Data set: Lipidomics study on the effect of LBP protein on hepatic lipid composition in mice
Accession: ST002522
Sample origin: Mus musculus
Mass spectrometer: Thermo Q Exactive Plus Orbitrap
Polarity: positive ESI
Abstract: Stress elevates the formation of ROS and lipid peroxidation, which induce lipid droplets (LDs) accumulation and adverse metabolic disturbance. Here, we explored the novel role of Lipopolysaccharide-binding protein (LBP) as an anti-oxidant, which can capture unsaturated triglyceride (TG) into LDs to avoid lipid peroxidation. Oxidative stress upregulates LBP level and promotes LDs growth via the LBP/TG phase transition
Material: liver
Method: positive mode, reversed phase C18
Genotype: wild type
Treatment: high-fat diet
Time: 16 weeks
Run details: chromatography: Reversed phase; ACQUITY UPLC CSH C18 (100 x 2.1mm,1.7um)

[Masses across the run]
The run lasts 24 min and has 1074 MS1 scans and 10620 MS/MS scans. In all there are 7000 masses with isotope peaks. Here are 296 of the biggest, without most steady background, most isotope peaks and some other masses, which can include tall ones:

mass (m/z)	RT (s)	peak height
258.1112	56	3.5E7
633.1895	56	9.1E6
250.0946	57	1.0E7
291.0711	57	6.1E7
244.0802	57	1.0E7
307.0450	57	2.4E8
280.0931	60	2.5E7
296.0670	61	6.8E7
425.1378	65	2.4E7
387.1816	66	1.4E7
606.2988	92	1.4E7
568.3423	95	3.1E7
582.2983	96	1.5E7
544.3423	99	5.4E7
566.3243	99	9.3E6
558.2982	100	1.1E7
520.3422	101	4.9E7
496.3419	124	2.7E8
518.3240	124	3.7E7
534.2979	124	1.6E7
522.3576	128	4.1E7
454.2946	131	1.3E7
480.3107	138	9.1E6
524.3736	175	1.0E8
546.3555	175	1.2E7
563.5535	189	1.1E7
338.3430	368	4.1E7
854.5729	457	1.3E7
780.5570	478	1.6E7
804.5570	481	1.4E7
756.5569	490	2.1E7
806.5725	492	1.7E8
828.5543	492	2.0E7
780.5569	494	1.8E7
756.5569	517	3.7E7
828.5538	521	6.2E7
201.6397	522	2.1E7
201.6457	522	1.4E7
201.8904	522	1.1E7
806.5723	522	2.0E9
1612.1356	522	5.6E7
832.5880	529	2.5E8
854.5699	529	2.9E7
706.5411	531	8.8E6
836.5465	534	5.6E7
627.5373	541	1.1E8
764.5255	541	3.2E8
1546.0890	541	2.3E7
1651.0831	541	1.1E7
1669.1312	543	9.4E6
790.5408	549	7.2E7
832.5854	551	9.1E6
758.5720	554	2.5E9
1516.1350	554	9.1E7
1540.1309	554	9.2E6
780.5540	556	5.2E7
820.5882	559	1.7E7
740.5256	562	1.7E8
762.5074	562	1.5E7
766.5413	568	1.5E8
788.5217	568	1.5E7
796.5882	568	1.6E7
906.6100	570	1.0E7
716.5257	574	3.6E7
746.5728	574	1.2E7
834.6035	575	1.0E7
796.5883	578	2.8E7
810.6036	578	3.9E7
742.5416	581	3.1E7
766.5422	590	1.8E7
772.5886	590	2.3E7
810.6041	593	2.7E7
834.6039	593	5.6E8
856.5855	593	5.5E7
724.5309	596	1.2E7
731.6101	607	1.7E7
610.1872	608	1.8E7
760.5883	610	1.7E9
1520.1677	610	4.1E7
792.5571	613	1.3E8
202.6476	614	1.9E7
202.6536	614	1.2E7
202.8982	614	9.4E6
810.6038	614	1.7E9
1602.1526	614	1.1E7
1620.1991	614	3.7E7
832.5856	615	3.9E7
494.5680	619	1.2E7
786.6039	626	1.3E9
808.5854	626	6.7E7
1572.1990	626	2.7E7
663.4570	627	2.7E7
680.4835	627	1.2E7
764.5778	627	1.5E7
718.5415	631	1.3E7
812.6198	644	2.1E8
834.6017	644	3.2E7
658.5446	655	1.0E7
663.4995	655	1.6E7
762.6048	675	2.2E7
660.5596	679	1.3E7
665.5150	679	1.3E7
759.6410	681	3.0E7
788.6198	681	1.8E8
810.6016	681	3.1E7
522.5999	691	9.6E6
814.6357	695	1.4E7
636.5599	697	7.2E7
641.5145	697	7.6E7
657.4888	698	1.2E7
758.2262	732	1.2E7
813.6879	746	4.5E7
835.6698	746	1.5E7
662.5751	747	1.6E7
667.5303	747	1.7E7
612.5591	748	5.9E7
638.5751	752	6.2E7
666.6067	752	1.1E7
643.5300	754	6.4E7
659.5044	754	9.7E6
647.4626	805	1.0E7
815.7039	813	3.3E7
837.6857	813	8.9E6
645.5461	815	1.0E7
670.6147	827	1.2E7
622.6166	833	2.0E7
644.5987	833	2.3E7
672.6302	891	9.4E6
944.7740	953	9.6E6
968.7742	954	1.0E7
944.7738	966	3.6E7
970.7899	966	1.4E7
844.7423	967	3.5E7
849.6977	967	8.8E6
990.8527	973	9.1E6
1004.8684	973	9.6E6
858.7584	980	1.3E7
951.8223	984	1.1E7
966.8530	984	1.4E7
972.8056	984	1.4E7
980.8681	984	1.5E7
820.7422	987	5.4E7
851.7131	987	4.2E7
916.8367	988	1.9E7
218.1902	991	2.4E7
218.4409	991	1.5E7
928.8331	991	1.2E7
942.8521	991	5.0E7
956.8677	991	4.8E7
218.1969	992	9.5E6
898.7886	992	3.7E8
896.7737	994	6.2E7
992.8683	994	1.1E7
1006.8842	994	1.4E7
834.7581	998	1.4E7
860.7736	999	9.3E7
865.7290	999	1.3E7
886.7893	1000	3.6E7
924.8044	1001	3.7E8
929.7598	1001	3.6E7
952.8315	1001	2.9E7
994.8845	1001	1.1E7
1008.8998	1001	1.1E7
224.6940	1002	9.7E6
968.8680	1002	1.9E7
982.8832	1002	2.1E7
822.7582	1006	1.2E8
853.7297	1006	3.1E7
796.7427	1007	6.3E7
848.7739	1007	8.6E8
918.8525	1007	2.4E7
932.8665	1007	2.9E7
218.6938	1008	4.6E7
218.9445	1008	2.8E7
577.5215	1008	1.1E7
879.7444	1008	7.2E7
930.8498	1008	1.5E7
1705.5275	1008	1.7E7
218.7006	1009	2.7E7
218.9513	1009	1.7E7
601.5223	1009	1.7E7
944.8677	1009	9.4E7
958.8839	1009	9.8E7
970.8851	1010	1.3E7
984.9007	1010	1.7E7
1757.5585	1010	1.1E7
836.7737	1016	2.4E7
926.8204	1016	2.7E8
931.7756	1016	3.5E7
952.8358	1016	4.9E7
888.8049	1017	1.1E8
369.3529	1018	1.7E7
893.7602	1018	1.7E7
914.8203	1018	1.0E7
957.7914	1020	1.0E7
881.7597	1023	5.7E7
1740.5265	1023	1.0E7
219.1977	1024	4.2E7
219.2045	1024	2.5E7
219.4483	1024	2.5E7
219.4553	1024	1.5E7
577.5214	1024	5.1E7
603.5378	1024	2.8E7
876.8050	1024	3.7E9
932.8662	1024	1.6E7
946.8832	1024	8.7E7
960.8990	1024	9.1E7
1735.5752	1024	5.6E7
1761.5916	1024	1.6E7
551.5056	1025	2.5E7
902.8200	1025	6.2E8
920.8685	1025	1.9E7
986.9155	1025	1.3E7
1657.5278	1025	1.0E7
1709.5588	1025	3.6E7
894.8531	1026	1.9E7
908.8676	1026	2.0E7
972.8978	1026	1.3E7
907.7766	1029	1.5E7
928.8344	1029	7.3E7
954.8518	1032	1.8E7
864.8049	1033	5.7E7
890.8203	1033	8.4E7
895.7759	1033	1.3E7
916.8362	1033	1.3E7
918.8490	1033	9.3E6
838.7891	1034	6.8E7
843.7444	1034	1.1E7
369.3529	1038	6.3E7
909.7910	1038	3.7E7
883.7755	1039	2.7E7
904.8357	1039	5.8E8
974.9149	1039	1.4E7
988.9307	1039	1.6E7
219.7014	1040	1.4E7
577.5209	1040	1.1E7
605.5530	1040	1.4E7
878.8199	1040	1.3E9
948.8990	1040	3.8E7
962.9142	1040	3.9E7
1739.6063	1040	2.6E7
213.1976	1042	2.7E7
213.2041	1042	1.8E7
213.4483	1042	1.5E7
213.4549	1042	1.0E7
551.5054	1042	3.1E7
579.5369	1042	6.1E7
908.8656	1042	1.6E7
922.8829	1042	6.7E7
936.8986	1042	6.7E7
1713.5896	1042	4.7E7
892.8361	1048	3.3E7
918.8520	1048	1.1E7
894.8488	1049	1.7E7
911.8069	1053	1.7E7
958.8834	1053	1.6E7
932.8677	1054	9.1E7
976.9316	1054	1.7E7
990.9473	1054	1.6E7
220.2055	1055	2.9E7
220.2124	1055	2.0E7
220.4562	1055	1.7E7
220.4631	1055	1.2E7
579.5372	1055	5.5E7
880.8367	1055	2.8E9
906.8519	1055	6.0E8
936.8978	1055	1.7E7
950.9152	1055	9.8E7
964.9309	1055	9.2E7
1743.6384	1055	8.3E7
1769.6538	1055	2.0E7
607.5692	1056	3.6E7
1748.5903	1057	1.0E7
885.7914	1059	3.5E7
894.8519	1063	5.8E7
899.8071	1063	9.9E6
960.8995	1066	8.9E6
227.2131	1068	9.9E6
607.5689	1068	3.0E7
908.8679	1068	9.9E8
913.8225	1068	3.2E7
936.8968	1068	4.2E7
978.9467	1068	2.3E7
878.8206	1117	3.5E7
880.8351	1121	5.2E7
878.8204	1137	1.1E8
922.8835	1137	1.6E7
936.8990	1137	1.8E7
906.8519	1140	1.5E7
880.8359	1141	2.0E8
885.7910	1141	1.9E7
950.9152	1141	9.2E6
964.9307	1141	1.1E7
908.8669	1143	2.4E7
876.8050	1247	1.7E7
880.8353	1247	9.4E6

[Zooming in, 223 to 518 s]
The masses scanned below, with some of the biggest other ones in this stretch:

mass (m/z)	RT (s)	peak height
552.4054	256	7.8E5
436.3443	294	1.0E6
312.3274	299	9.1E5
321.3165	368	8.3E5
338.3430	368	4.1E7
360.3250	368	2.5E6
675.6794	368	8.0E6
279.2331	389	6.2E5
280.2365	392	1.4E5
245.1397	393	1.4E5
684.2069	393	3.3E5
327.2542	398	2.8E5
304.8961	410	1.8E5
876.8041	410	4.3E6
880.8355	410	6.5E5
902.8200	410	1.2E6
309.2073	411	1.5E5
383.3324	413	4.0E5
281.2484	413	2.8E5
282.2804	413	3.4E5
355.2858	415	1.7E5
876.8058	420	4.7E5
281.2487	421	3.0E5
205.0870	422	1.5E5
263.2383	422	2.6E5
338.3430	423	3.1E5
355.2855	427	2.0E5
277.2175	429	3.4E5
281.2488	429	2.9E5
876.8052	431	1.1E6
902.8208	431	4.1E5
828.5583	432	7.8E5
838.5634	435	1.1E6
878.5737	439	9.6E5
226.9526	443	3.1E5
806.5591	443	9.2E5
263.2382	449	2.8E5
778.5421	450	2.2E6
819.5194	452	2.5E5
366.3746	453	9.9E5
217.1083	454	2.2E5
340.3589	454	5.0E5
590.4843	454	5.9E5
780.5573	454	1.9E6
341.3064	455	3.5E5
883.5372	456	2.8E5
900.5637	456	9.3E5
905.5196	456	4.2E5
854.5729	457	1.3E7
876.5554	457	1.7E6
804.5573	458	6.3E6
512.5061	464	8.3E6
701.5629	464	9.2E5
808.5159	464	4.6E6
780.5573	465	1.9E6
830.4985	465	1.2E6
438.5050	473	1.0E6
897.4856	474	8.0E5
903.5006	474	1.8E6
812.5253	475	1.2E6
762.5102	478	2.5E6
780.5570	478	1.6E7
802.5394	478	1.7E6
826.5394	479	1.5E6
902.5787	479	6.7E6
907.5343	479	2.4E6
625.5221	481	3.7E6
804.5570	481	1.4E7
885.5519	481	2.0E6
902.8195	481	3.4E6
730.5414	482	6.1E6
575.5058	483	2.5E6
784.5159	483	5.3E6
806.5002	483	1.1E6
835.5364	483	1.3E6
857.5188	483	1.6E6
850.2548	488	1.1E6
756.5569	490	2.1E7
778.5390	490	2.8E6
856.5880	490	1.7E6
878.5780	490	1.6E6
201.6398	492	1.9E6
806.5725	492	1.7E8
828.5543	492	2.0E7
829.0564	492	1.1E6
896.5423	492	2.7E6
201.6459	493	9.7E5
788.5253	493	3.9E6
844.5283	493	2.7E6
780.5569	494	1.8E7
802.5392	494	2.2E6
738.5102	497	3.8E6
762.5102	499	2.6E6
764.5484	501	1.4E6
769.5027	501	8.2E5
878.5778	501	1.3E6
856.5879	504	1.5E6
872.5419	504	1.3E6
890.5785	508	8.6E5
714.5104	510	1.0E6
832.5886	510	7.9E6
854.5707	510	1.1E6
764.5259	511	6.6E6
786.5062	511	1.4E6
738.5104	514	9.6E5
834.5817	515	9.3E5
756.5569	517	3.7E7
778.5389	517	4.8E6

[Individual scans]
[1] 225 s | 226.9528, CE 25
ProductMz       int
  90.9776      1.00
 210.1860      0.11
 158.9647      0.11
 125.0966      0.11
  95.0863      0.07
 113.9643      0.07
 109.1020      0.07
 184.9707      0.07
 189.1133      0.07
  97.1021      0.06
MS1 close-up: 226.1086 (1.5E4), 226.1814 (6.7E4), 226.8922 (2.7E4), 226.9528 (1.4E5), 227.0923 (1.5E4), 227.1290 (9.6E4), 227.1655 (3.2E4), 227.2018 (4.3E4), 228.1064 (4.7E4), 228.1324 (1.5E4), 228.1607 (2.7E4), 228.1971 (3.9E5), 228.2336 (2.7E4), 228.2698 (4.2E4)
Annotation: No confident match or formula. The spectrum may be mixed.

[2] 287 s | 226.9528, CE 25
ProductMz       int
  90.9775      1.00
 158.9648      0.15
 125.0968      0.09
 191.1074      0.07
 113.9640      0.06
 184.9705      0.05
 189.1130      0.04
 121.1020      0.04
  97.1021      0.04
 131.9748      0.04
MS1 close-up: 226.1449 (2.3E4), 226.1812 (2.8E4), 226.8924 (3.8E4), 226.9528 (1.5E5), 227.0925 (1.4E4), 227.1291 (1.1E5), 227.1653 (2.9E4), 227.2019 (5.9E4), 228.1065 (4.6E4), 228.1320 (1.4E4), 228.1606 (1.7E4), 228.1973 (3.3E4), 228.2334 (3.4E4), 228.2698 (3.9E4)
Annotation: Likely salt cluster ion. Confidence 0.97. The spectrum may be mixed.

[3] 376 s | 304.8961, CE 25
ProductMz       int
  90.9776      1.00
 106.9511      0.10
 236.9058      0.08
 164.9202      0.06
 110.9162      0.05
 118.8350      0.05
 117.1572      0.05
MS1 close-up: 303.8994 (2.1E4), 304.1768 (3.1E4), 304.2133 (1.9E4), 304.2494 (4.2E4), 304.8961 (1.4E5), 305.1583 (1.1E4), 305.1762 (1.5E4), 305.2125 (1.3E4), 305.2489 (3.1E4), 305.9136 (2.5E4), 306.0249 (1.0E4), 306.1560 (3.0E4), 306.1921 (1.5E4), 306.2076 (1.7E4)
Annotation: Likely inorganic or metal-containing ion. This scan alone may not settle the call. Confidence 0.78.

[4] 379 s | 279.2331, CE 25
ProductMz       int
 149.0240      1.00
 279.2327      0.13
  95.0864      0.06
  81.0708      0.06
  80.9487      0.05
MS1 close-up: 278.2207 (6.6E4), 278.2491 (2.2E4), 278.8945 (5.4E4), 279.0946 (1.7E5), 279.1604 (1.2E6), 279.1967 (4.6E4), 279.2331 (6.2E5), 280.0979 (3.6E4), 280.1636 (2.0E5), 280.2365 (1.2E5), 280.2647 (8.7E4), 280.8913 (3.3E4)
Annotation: Composition C18H31O2+; not identified further. Some main peaks are unassigned, so the spectrum may be mixed. The spectrum may be mixed.

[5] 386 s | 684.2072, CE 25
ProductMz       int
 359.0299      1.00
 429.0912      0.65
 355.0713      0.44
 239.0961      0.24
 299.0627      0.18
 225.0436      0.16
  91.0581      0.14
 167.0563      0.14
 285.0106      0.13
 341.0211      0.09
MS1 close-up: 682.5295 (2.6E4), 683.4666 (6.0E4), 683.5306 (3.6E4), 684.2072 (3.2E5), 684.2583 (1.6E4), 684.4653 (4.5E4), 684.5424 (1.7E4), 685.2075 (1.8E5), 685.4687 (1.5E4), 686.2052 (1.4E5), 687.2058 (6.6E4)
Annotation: Likely siloxane background ion. Confidence 0.95.

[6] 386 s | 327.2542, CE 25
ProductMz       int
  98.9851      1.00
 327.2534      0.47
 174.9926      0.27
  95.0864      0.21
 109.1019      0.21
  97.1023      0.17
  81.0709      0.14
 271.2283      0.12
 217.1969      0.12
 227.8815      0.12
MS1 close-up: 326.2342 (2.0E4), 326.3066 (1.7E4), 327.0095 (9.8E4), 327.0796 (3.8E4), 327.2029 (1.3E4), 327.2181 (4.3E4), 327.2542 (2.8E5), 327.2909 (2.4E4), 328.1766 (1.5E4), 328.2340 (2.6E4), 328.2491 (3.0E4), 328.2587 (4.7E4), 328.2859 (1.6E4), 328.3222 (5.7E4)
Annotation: Composition C19H35O4+; not identified further. This scan alone may not settle the call.

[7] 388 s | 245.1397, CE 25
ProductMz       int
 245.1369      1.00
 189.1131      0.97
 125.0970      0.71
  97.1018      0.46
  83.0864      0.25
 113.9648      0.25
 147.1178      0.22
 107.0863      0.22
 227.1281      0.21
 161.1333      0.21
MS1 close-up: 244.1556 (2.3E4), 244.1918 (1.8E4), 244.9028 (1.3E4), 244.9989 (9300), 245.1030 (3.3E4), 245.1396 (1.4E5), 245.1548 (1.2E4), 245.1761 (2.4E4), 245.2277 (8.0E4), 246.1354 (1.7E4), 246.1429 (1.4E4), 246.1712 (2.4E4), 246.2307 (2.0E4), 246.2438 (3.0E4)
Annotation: Formula candidates: C12H21O5+, score 0.96. Top candidate: [M+H]+ of C12H20O5. Under C12H21O5+: assigned product ions: 189.1131 C9H17O4+, 147.1178 C11H15+, 125.0970 C8H13O+, 107.0863 C8H11+, 97.1018 C7H13+, 83.0864 C6H11+. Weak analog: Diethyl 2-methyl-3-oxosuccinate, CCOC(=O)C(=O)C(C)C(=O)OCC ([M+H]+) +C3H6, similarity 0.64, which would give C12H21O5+. The spectrum may be mixed.

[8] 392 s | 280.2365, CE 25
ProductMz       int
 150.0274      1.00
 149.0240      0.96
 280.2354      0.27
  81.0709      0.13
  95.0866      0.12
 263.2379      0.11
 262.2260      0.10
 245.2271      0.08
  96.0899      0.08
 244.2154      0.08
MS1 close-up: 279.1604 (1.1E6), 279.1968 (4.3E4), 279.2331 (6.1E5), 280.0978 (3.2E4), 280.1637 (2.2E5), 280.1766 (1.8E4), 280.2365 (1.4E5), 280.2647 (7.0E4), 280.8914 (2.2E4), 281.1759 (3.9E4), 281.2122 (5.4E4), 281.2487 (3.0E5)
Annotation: Composition C18H31O2+; not identified further. The selected precursor is its M+1 isotope peak. The spectrum may be mixed.

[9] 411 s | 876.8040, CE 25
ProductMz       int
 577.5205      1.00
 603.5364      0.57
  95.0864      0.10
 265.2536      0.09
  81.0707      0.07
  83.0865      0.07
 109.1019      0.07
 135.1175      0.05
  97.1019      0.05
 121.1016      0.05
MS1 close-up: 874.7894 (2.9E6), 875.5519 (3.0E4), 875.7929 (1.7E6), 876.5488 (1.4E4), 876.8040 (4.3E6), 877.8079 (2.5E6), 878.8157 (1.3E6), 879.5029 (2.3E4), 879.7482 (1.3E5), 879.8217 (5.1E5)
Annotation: Level 3: TG 52:2 | C55H102O6 | [M+NH4]+. Only the total of carbons and double bonds is known.
Peak formulas, by exact mass:
  m/z 81.0707 C6H9+
  m/z 83.0865 C6H11+
  m/z 95.0864 C7H11+
  m/z 97.1019 C7H13+
  m/z 109.1019 C8H13+
  m/z 121.1016 C9H13+
  m/z 135.1175 C10H15+

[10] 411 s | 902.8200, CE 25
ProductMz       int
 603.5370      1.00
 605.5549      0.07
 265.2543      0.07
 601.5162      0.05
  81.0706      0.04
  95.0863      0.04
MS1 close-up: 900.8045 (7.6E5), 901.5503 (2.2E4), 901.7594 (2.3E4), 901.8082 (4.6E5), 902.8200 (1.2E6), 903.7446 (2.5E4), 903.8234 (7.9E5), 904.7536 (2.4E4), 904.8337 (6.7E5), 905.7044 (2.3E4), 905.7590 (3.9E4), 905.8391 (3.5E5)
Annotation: [M+NH4]+ of TG 54:3, C57H104O6 (rule-based lipid annotation). Only the total of carbons and double bonds is known.
Peak formulas, by exact mass:
  m/z 81.0706 C6H9+
  m/z 95.0863 C7H11+
  m/z 265.2543 C18H33O+
  m/z 605.5549 C39H73O4+

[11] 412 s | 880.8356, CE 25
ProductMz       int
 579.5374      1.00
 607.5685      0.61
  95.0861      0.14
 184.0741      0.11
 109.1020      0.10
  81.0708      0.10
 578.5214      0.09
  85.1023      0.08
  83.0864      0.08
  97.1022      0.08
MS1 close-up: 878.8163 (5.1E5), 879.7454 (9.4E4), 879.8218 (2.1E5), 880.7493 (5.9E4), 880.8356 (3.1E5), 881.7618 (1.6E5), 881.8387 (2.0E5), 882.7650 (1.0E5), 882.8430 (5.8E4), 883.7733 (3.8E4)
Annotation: Lipid: TG 52:0 (C55H106O6, [M+NH4]+).
Peak formulas, by exact mass:
  m/z 81.0708 C6H9+
  m/z 83.0864 C6H11+
  m/z 85.1023 C6H13+
  m/z 95.0861 C7H11+
  m/z 97.1022 C7H13+
  m/z 109.1020 C8H13+
  m/z 579.5374 C37H71O4+

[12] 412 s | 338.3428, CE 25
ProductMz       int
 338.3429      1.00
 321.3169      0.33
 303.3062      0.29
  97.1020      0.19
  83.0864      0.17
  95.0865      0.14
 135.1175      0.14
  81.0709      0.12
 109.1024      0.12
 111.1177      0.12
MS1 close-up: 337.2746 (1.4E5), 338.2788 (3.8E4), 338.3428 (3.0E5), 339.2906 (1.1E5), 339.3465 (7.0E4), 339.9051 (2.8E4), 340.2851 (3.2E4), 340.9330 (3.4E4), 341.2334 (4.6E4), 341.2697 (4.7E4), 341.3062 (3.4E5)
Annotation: Lipid FA 22:1 amide (C22H43NO, [M+H]+); chains and positions are not fixed. Confidence 0.94.
Peak formulas, by exact mass:
  m/z 81.0709 C6H9+
  m/z 83.0864 C6H11+
  m/z 95.0865 C7H11+
  m/z 97.1020 C7H13+
  m/z 109.1024 C8H13+
  m/z 111.1177 C8H15+
  m/z 135.1175 C10H15+
  m/z 303.3062 C22H39+ (H2O + NH3 lost)
  m/z 321.3169 C22H41O+ (NH3 lost)
  m/z 338.3429 C22H44NO+ precursor

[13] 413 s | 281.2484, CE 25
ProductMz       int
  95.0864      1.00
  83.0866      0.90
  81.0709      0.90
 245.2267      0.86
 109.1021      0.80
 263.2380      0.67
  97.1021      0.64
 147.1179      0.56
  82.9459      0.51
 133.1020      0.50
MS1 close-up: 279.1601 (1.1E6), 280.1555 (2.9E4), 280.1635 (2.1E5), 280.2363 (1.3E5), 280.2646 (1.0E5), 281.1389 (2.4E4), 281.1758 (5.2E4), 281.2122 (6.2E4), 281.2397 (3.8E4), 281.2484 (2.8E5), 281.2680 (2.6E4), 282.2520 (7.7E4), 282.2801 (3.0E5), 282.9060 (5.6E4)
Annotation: Composition C18H33O2+; not identified further. Confidence 0.99. Likely class: Fatty Acyls.
Peak formulas, by exact mass:
  m/z 81.0709 C6H9+
  m/z 83.0866 C6H11+
  m/z 95.0864 C7H11+
  m/z 97.1021 C7H13+
  m/z 109.1021 C8H13+
  m/z 133.1020 C10H13+
  m/z 147.1179 C11H15+

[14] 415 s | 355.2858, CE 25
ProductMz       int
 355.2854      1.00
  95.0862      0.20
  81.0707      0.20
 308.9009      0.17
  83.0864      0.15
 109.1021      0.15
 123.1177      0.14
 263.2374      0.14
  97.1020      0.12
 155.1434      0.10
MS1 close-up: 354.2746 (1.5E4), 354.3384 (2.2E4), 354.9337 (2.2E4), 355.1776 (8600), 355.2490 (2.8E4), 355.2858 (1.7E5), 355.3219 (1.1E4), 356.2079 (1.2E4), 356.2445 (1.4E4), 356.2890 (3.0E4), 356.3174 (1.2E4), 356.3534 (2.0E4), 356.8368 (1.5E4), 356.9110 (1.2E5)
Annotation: Composition C21H39O4+; not identified further. Confidence 0.99.
Peak formulas, by exact mass:
  m/z 81.0707 C6H9+
  m/z 83.0864 C6H11+
  m/z 95.0862 C7H11+
  m/z 97.1020 C7H13+
  m/z 109.1021 C8H13+
  m/z 123.1177 C9H15+
  m/z 155.1434 C10H19O+
  m/z 355.2854 C21H39O4+ precursor

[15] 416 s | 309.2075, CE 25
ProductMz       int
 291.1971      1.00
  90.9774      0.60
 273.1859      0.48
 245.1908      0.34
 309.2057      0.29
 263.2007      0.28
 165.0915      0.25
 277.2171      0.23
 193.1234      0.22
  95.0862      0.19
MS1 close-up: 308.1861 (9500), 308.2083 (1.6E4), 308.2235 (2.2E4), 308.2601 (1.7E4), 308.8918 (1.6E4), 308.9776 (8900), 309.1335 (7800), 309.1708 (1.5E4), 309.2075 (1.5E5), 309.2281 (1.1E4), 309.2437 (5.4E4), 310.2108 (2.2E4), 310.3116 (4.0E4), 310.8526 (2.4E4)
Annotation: Composition C18H29O4+; not identified further. Confidence 0.98.
Peak formulas, by exact mass:
  m/z 95.0862 C7H11+
  m/z 165.0915 C10H13O2+
  m/z 193.1234 C12H17O2+
  m/z 291.1971 C18H27O3+ (H2O lost)
  m/z 309.2057 C18H29O4+ precursor

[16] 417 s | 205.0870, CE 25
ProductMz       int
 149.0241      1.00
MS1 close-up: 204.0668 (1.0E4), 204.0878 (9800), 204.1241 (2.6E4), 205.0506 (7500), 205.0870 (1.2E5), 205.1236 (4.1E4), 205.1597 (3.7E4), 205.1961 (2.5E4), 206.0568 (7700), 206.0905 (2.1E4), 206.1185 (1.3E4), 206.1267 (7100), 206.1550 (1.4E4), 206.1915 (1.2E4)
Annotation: Best ion formula, uncertain: C12H13O3+. Confidence 0.86.
Peak formulas, by exact mass:
  m/z 149.0241 C8H5O3+ (C4H8 lost)

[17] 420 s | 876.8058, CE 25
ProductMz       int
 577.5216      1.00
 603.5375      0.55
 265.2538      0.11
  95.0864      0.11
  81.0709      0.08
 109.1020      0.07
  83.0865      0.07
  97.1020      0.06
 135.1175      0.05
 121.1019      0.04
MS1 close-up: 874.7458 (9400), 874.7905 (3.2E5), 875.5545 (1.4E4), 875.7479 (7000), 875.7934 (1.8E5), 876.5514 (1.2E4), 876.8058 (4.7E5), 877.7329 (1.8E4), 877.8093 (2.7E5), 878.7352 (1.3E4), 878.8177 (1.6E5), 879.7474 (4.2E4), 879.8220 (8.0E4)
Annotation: Lipid: TG 52:2 (C55H102O6, [M+NH4]+).
Peak formulas, by exact mass:
  m/z 81.0709 C6H9+
  m/z 83.0865 C6H11+
  m/z 95.0864 C7H11+
  m/z 97.1020 C7H13+
  m/z 109.1020 C8H13+
  m/z 121.1019 C9H13+
  m/z 135.1175 C10H15+
  m/z 603.5375 C39H71O4+

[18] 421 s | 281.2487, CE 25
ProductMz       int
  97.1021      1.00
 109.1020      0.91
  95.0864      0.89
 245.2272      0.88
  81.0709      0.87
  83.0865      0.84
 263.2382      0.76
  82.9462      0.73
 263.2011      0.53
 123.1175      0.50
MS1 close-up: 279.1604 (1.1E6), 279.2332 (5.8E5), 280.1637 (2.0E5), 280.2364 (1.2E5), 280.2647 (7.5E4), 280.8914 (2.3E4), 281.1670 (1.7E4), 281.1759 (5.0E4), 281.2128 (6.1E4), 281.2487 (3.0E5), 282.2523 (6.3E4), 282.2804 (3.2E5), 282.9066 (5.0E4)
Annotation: Composition C18H33O2+; not identified further. Confidence 1.00.
Peak formulas, by exact mass:
  m/z 81.0709 C6H9+
  m/z 83.0865 C6H11+
  m/z 95.0864 C7H11+
  m/z 97.1021 C7H13+
  m/z 109.1020 C8H13+
  m/z 123.1175 C9H15+
  m/z 263.2382 C18H31O+ (H2O lost)

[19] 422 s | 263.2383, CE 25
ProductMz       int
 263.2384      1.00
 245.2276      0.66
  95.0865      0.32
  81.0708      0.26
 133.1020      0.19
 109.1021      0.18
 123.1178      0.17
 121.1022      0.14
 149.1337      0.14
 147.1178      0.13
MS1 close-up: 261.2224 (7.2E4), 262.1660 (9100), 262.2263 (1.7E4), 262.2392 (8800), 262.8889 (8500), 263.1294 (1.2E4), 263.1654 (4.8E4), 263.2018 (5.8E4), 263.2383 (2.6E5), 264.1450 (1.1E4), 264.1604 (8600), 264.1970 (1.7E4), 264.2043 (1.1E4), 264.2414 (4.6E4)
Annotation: Composition C18H31O+; not identified further. Confidence 1.00.
Peak formulas, by exact mass:
  m/z 81.0708 C6H9+
  m/z 95.0865 C7H11+
  m/z 109.1021 C8H13+
  m/z 121.1022 C9H13+
  m/z 123.1178 C9H15+
  m/z 133.1020 C10H13+
  m/z 147.1178 C11H15+
  m/z 149.1337 C11H17+
  m/z 245.2276 C18H29+ (H2O lost)
  m/z 263.2384 C18H31O+ precursor

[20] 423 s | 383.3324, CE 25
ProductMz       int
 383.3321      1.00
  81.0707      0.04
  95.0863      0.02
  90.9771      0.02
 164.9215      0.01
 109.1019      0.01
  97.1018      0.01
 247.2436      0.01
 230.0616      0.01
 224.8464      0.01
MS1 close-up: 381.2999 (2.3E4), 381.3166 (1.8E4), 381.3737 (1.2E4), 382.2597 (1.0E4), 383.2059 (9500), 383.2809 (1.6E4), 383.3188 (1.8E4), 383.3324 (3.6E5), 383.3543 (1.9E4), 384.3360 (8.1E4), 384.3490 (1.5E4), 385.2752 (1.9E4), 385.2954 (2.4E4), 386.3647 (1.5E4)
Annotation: Composition C27H43O+; not identified further. Confidence 0.99. Likely class: Steroids and steroid derivatives.
Peak formulas, by exact mass:
  m/z 81.0707 C6H9+
  m/z 95.0863 C7H11+
  m/z 97.1018 C7H13+
  m/z 109.1019 C8H13+
  m/z 247.2436 C18H31+
  m/z 383.3321 C27H43O+ precursor
Structure candidates, most likely first:
  0.20 3,5-cholestadien-7-one, CC(C)CCCC(C)C1CCC2C3C(=O)C=C4C=CCCC4(C)C3CCC12C as [M+H]+
  0.12 CC(C)CCCC(C)C1CCC2C3=CC=C4CC(=O)CCC4(C)C3CCC21C as [M+H]+
  0.06 7-Oxocholesterol, CC(C)CCCC(C)C1CCC2C3C(=O)C=C4CC(O)CCC4(C)C3CCC12C as [M+H-H2O]+
  0.05 CC(C)CCCC(C)C1CCC2C3C(C=O)=C4C=CCCC4(C)C3CCC12C as [M+H]+
  0.03 CC(C)CCCC(C)C1CCC2C3CC(=O)C4=CC=CCC4(C)C3CCC12C as [M+H]+
  0.54 none of these

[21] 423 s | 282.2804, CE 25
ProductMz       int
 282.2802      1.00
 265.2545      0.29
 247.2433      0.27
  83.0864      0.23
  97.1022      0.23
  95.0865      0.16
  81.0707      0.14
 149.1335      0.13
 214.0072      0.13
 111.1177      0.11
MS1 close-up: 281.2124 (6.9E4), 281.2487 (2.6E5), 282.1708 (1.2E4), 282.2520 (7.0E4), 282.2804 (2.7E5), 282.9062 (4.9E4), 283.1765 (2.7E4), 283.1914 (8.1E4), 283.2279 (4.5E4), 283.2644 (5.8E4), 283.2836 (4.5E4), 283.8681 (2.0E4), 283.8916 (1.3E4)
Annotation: [M+H]+ of C18H35NO. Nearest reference: FA 18:1 amide; the fit is partial. Double-bond position and branching are not determined.
Peak formulas, by exact mass:
  m/z 81.0707 C6H9+
  m/z 83.0864 C6H11+
  m/z 95.0865 C7H11+
  m/z 97.1022 C7H13+
  m/z 111.1177 C8H15+
  m/z 149.1335 C11H17+
  m/z 247.2433 C18H31+ (H2O + NH3 lost)
  m/z 265.2545 C18H33O+ (NH3 lost)
  m/z 282.2802 C18H36NO+ precursor

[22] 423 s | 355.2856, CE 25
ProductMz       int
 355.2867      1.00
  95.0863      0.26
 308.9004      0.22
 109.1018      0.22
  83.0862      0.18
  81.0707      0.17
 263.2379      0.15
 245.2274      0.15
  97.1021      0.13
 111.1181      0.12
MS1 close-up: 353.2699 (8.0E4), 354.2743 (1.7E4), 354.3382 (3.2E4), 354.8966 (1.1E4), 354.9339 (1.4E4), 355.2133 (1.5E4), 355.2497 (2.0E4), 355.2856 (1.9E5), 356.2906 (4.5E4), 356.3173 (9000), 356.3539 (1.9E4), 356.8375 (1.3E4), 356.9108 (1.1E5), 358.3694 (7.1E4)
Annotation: Composition C21H39O4+; not identified further. Confidence 0.99.
Peak formulas, by exact mass:
  m/z 81.0707 C6H9+
  m/z 83.0862 C6H11+
  m/z 95.0863 C7H11+
  m/z 97.1021 C7H13+
  m/z 109.1018 C8H13+
  m/z 111.1181 C8H15+
  m/z 355.2867 C21H39O4+ precursor

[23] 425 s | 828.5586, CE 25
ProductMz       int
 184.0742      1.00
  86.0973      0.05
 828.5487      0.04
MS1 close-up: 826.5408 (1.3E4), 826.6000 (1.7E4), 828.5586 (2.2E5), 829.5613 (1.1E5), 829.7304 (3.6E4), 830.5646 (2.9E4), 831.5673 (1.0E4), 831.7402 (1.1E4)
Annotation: PC 40:9, C48H78NO8P, [M+H]+; phosphatidylcholine by its class-specific fragments.
Peak formulas, by exact mass:
  m/z 86.0973 C5H12N+
  m/z 184.0742 C5H15NO4P+

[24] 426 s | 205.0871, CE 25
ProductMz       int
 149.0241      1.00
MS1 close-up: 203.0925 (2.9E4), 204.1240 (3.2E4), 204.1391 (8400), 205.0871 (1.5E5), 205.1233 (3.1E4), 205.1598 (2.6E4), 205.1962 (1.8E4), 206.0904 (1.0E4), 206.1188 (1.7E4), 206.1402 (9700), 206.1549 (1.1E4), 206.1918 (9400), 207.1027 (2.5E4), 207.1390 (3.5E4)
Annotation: Composition C12H13O3+; not identified further. Confidence 0.92.
Peak formulas, by exact mass:
  m/z 149.0241 C8H5O3+ (C4H8 lost)
Structure candidates for C12H14O4 [M+H-H2O]+, most likely first:
  0.27 Diethyl phthalate, CCOC(=O)c1ccccc1C(=O)OCC
  0.73 none of these

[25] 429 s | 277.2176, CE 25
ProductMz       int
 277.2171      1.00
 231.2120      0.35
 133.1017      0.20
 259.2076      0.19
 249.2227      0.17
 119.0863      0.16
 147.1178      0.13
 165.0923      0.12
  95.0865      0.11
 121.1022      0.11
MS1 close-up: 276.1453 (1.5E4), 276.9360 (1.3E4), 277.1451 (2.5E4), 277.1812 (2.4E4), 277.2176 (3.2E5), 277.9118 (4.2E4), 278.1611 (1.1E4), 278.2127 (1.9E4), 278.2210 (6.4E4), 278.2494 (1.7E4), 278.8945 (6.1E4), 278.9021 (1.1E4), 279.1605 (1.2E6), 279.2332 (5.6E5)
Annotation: Composition C18H29O2+; not identified further. Possibly formed in the source. Confidence 1.00.
Peak formulas, by exact mass:
  m/z 95.0865 C7H11+
  m/z 119.0863 C9H11+
  m/z 121.1022 C9H13+
  m/z 133.1017 C10H13+
  m/z 147.1178 C11H15+
  m/z 165.0923 C10H13O2+
  m/z 231.2120 C17H27+ (CH2O2 lost)
  m/z 249.2227 C17H29O+ (CO lost)
  m/z 259.2076 C18H27O+ (H2O lost)
  m/z 277.2171 C18H29O2+ precursor

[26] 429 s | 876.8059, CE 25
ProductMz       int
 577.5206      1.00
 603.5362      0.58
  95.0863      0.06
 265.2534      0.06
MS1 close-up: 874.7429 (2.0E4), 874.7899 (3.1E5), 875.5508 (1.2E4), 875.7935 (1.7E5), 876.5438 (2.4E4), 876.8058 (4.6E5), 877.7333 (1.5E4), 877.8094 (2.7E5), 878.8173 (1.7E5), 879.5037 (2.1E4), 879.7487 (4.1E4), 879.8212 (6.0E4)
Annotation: [M+NH4]+ of TG 52:2, C55H102O6 (rule-based lipid annotation).
Peak formulas, by exact mass:
  m/z 95.0863 C7H11+

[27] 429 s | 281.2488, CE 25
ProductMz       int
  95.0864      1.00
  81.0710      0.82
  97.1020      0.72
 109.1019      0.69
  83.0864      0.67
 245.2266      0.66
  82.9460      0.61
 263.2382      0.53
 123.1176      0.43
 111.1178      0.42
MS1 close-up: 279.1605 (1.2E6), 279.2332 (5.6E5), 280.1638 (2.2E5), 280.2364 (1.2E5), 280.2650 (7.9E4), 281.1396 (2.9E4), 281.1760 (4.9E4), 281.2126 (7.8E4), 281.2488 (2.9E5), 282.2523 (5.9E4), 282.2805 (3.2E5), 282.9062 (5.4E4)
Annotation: Composition C18H33O2+; not identified further. Confidence 1.00.
Peak formulas, by exact mass:
  m/z 81.0710 C6H9+
  m/z 83.0864 C6H11+
  m/z 95.0864 C7H11+
  m/z 97.1020 C7H13+
  m/z 109.1019 C8H13+
  m/z 111.1178 C8H15+
  m/z 123.1176 C9H15+
  m/z 263.2382 C18H31O+ (H2O lost)

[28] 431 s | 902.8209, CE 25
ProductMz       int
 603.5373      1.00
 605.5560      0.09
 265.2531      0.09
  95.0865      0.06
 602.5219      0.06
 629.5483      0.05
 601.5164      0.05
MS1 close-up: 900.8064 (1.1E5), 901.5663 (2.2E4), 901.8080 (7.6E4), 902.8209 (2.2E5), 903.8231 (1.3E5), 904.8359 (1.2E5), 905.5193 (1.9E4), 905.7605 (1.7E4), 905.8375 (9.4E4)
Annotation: triacylglycerol; TG 54:3; C57H104O6; [M+NH4]+. Only the total of carbons and double bonds is known.
Peak formulas, by exact mass:
  m/z 95.0865 C7H11+
  m/z 605.5560 C39H73O4+

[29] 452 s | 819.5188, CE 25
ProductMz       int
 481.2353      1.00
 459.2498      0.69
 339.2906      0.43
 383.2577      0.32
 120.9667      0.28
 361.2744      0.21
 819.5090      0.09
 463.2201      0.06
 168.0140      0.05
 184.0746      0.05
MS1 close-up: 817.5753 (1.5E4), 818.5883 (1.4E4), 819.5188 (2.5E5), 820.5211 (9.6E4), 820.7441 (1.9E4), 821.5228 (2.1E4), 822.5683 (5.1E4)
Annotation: C44H77NaO10P+; most likely C44H77O10P as [M+Na]+. No structure assigned. Confidence 0.72.
Peak formulas, by exact mass:
  m/z 339.2906 C19H40NaO3+
  m/z 361.2744 C21H38NaO3+
  m/z 481.2353 C23H39NaO7P+

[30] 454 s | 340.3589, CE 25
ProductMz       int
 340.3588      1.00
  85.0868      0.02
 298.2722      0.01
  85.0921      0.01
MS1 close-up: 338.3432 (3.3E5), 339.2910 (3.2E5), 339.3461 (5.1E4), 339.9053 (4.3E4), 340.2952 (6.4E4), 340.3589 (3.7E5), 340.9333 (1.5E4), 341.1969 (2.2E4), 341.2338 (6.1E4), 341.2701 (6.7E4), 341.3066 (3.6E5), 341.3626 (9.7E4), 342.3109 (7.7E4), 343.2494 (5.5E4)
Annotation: Best ion formula, uncertain: C22H46NO+. Another ion of the same compound would help confirm this.

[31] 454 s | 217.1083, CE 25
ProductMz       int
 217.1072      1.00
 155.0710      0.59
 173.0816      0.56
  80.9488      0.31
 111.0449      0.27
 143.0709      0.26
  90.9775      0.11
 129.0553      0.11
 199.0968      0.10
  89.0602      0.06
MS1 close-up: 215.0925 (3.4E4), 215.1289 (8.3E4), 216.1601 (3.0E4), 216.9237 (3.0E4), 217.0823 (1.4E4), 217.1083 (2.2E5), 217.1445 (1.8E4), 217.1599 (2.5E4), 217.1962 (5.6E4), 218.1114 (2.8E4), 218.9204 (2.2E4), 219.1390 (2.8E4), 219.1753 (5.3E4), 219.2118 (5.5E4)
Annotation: Fragments with one fitting formula: 129.0553 C6H9O3+, 111.0449 C6H7O2+, 89.0602 C4H9O2+.

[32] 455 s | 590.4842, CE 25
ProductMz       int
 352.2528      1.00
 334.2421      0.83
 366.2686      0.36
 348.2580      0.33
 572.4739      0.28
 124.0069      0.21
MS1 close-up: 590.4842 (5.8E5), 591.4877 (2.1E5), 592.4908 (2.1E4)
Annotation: C33H68NO5S+; most likely C33H67NO5S as [M+H]+. No structure assigned.

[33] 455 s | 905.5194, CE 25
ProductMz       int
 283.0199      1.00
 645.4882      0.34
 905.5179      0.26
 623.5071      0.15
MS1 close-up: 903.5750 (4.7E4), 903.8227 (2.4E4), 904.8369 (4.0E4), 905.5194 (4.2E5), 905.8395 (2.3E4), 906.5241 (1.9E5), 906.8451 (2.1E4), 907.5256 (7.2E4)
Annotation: Composition C47H79NaO13P+; not identified further.

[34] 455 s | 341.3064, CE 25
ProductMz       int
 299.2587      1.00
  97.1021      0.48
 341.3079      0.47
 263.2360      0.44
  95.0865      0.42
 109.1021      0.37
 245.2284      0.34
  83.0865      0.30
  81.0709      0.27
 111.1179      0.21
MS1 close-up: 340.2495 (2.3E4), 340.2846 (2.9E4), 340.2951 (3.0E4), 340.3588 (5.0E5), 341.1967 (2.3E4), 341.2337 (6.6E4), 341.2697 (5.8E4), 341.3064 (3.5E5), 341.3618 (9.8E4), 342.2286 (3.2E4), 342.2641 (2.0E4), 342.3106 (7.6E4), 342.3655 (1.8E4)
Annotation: C21H41O3+; most likely C21H40O3 as [M+H]+. No structure assigned. Confidence 0.82.
Peak formulas, by exact mass:
  m/z 81.0709 C6H9+
  m/z 83.0865 C6H11+
  m/z 95.0865 C7H11+
  m/z 97.1021 C7H13+
  m/z 109.1021 C8H13+
  m/z 111.1179 C8H15+
  m/z 245.2284 C18H29+
  m/z 341.3079 C21H41O3+ precursor

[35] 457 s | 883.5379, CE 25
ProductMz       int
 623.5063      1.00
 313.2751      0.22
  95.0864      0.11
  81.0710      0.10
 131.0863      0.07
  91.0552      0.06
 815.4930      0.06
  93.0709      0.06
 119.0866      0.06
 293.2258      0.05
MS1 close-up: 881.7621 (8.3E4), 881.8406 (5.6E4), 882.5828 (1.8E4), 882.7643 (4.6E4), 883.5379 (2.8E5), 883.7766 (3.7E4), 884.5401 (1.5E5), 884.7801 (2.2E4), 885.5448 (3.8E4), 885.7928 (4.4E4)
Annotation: Elutes with scan 33, and the two masses fit one molecule, C47H79O13P, as [M+Na]+ there and [M+H]+ here. Lipid PI 38:6 (C47H79O13P, [M+H]+); chains and positions are not fixed. Confidence 0.94.
Peak formulas, by exact mass:
  m/z 81.0710 C6H9+
  m/z 91.0552 C7H7+
  m/z 93.0709 C7H9+
  m/z 95.0864 C7H11+
  m/z 119.0866 C9H11+
  m/z 131.0863 C10H11+
  m/z 293.2258 C15H34O3P+
  m/z 313.2751 C19H37O3+
  m/z 815.4930 C46H72O10P+

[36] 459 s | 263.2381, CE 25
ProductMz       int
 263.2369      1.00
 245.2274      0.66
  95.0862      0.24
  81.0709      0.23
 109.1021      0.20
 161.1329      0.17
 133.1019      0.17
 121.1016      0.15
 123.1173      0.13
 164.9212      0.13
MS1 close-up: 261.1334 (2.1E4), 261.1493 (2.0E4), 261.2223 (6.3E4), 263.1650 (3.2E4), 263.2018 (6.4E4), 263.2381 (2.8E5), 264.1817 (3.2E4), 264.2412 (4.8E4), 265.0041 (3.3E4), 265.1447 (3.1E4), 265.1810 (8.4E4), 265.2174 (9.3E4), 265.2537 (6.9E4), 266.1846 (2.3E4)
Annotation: Losses from the precursor: H2O to 245.2274. Formula candidates: C18H31O+, score 0.94. Under C18H31O+: fragments: 245.2274 C18H29+, 161.1329 C12H17+, 133.1019 C10H13+, 123.1173 C9H15+, 121.1016 C9H13+, 109.1021 C8H13+, 95.0862 C7H11+, 81.0709 C6H9+.

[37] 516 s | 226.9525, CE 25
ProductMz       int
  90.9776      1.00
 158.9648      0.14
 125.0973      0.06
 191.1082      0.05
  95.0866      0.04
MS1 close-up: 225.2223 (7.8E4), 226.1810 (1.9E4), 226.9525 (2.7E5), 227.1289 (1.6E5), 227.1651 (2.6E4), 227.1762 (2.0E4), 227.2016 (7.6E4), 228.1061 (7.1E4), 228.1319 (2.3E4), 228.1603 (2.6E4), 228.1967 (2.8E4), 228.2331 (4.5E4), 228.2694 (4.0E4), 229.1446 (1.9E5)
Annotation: Likely salt cluster ion. Confidence 0.97. The spectrum may be mixed.

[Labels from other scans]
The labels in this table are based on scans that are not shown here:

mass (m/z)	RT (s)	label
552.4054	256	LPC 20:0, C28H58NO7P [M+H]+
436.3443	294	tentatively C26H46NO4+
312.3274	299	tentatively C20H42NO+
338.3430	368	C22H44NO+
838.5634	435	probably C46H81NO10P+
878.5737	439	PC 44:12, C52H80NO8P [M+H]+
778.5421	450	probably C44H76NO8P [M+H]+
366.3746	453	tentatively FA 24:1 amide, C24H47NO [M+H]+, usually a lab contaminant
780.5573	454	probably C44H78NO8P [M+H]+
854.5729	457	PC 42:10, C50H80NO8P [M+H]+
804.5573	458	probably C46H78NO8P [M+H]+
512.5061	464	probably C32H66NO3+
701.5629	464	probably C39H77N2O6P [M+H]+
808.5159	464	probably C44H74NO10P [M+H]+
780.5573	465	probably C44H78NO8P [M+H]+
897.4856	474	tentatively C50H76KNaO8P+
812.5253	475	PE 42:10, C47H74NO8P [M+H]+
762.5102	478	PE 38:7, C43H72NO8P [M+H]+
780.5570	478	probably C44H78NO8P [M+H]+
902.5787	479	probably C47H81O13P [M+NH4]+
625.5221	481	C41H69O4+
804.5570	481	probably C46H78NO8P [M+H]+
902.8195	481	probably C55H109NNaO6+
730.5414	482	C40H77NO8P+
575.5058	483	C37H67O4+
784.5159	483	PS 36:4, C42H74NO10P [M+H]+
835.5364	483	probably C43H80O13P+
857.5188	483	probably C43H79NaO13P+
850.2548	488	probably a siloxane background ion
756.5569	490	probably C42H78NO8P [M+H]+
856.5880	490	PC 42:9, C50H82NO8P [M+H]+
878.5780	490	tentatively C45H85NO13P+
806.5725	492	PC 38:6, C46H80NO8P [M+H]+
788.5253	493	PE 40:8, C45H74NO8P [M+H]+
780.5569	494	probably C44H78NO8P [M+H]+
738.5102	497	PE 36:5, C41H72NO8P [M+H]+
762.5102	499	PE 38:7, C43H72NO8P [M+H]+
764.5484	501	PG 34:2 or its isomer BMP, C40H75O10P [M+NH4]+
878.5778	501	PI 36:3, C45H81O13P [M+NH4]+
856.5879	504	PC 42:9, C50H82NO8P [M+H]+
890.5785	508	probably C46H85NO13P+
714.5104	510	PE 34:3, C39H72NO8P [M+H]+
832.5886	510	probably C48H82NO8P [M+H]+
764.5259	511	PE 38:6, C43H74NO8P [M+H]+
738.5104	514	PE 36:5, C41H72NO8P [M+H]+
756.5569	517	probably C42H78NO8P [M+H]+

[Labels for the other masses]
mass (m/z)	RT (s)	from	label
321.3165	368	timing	probably [M+H-NH3]+ of the molecule that gives 338.3430 (C22H43NO)
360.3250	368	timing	probably [M+Na]+ of the molecule that gives 338.3430 (C22H43NO)
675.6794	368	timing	probably [2M+H]+ of the molecule that gives 338.3430 (C22H43NO)
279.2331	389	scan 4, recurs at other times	probably C18H31O2+ (the spectrum may be mixed) (perhaps background, or a peak's tail)
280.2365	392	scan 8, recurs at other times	perhaps an isotope peak of C18H31O2+ (perhaps background, or a peak's tail)
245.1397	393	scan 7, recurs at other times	unlabelled (perhaps background, or a peak's tail)
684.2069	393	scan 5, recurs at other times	probably a siloxane background ion (perhaps background, or a peak's tail)
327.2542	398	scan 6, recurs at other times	probably C19H35O4+ (perhaps background, or a peak's tail)
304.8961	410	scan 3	probably an inorganic or metal-containing ion
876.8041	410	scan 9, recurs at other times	TG 52:2, C55H102O6 [M+NH4]+ (perhaps background, or a peak's tail)
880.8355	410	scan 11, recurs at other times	TG 52:0, C55H106O6 [M+NH4]+ (perhaps background, or a peak's tail)
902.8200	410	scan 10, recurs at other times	TG 54:3, C57H104O6 [M+NH4]+ (perhaps background, or a peak's tail)
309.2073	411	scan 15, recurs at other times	C18H29O4+ (perhaps background, or a peak's tail)
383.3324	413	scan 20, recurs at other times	C27H43O+ (perhaps background, or a peak's tail)
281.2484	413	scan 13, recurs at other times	C18H33O2+ (perhaps background, or a peak's tail)
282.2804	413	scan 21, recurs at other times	tentatively FA 18:1 amide or an isomer, C18H35NO [M+H]+, usually a lab contaminant (perhaps background, or a peak's tail)
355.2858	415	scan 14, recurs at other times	C21H39O4+ (perhaps background, or a peak's tail)
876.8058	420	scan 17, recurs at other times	TG 52:2, C55H102O6 [M+NH4]+ (perhaps background, or a peak's tail)
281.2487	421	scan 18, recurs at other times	C18H33O2+ (perhaps background, or a peak's tail)
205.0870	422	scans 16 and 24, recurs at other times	tentatively C12H13O3+ (perhaps background, or a peak's tail)
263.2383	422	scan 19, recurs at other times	C18H31O+ (perhaps background, or a peak's tail)
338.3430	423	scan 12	FA 22:1 amide, C22H43NO [M+H]+, usually a lab contaminant
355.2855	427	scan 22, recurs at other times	C21H39O4+ (perhaps background, or a peak's tail)
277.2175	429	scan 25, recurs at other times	C18H29O2+ (perhaps background, or a peak's tail)
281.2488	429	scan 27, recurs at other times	C18H33O2+ (perhaps background, or a peak's tail)
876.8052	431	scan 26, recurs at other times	TG 52:2, C55H102O6 [M+NH4]+ (perhaps background, or a peak's tail)
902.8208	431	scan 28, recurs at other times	TG 54:3, C57H104O6 [M+NH4]+ (perhaps background, or a peak's tail)
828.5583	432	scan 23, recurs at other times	PC 40:9, C48H78NO8P [M+H]+ (perhaps background, or a peak's tail)
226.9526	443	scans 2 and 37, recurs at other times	probably a salt cluster ion (perhaps background, or a peak's tail)
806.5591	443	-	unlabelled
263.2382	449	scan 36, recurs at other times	unlabelled (perhaps background, or a peak's tail)
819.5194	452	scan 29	probably C44H77O10P [M+Na]+
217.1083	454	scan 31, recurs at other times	unlabelled (perhaps background, or a peak's tail)
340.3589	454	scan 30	tentatively C22H46NO+
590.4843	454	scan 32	probably C33H67NO5S [M+H]+
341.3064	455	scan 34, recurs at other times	probably C21H40O3 [M+H]+ (perhaps background, or a peak's tail)
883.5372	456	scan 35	PI 38:6, C47H79O13P [M+H]+
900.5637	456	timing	probably [M+NH4]+ of the molecule that gives 883.5372 (PI 38:6)
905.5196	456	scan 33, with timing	probably [M+Na]+ of the molecule that gives 883.5372 (PI 38:6)
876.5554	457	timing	probably [M+Na]+ of the molecule that gives 854.5729 (PC 42:10)
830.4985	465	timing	probably [M+Na]+ of the molecule that gives 808.5159 (C44H74NO10P)
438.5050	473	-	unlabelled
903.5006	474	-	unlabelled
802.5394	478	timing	probably [M+Na]+ of the molecule that gives 780.5570 (C44H78NO8P)
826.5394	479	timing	probably [M+Na]+ of the molecule that gives 804.5570 (C46H78NO8P)
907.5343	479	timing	probably [M+Na]+ of the molecule that gives 902.5787 (C47H81O13P)
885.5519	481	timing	probably [M+H]+ of the molecule that gives 902.5787 (C47H81O13P)
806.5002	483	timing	probably [M+Na]+ of the molecule that gives 784.5159 (PS 36:4)
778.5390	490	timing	probably [M+Na]+ of the molecule that gives 756.5569 (C42H78NO8P)
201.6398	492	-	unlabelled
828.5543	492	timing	probably [M+Na]+ of the molecule that gives 806.5725 (PC 38:6)
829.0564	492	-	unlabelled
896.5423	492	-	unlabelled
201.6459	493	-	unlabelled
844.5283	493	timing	probably [M+K]+ of the molecule that gives 806.5725 (PC 38:6)
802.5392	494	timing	probably [M+Na]+ of the molecule that gives 780.5569 (C44H78NO8P)
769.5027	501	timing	probably [M+Na]+ of the molecule that gives 764.5484 (PG 34:2 or its isomer BMP)
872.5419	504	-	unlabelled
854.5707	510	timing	probably [M+Na]+ of the molecule that gives 832.5886 (C48H82NO8P)
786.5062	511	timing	probably [M+Na]+ of the molecule that gives 764.5259 (PE 38:6)
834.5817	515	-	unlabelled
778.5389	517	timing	probably [M+Na]+ of the molecule that gives 756.5569 (C42H78NO8P)

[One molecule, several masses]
- At 368 s, 4 masses probably come from one molecule, C22H43NO: 338.3430 [M+H]+, 360.3250 [M+Na]+, 675.6794 [2M+H]+ and 321.3165 [M+H-NH3]+.
- At 456 s, 3 masses probably come from one molecule, PI 38:6 (C47H79O13P): 883.5372 [M+H]+, 905.5196 [M+Na]+ and 900.5637 [M+NH4]+.
- At 457 s, 2 masses probably come from one molecule, PC 42:10 (C50H80NO8P): 854.5729 [M+H]+ and 876.5554 [M+Na]+.
- At 464 s, 2 masses probably come from one molecule, C44H74NO10P: 808.5159 [M+H]+ and 830.4985 [M+Na]+.
- At 478 s, 2 masses probably come from one molecule, C44H78NO8P: 780.5570 [M+H]+ and 802.5394 [M+Na]+.
- At 479 s, 3 masses probably come from one molecule, C47H81O13P: 902.5787 [M+NH4]+, 885.5519 [M+H]+ and 907.5343 [M+Na]+.
- At 481 s, 2 masses probably come from one molecule, C46H78NO8P: 804.5570 [M+H]+ and 826.5394 [M+Na]+.
- At 483 s, 2 masses probably come from one molecule, PS 36:4 (C42H74NO10P): 784.5159 [M+H]+ and 806.5002 [M+Na]+.
- At 490 s, 2 masses probably come from one molecule, C42H78NO8P: 756.5569 [M+H]+ and 778.5390 [M+Na]+.
- At 492 s, 3 masses probably come from one molecule, PC 38:6 (C46H80NO8P): 806.5725 [M+H]+, 828.5543 [M+Na]+ and 844.5283 [M+K]+.
- At 494 s, 2 masses probably come from one molecule, C44H78NO8P: 780.5569 [M+H]+ and 802.5392 [M+Na]+.
- At 501 s, 2 masses probably come from one molecule, PG 34:2 or its isomer BMP (C40H75O10P): 764.5484 [M+NH4]+ and 769.5027 [M+Na]+.
- At 510 s, 2 masses probably come from one molecule, C48H82NO8P: 832.5886 [M+H]+ and 854.5707 [M+Na]+.
- At 511 s, 2 masses probably come from one molecule, PE 38:6 (C43H74NO8P): 764.5259 [M+H]+ and 786.5062 [M+Na]+.
- At 517 s, 2 masses probably come from one molecule, C42H78NO8P: 756.5569 [M+H]+ and 778.5389 [M+Na]+.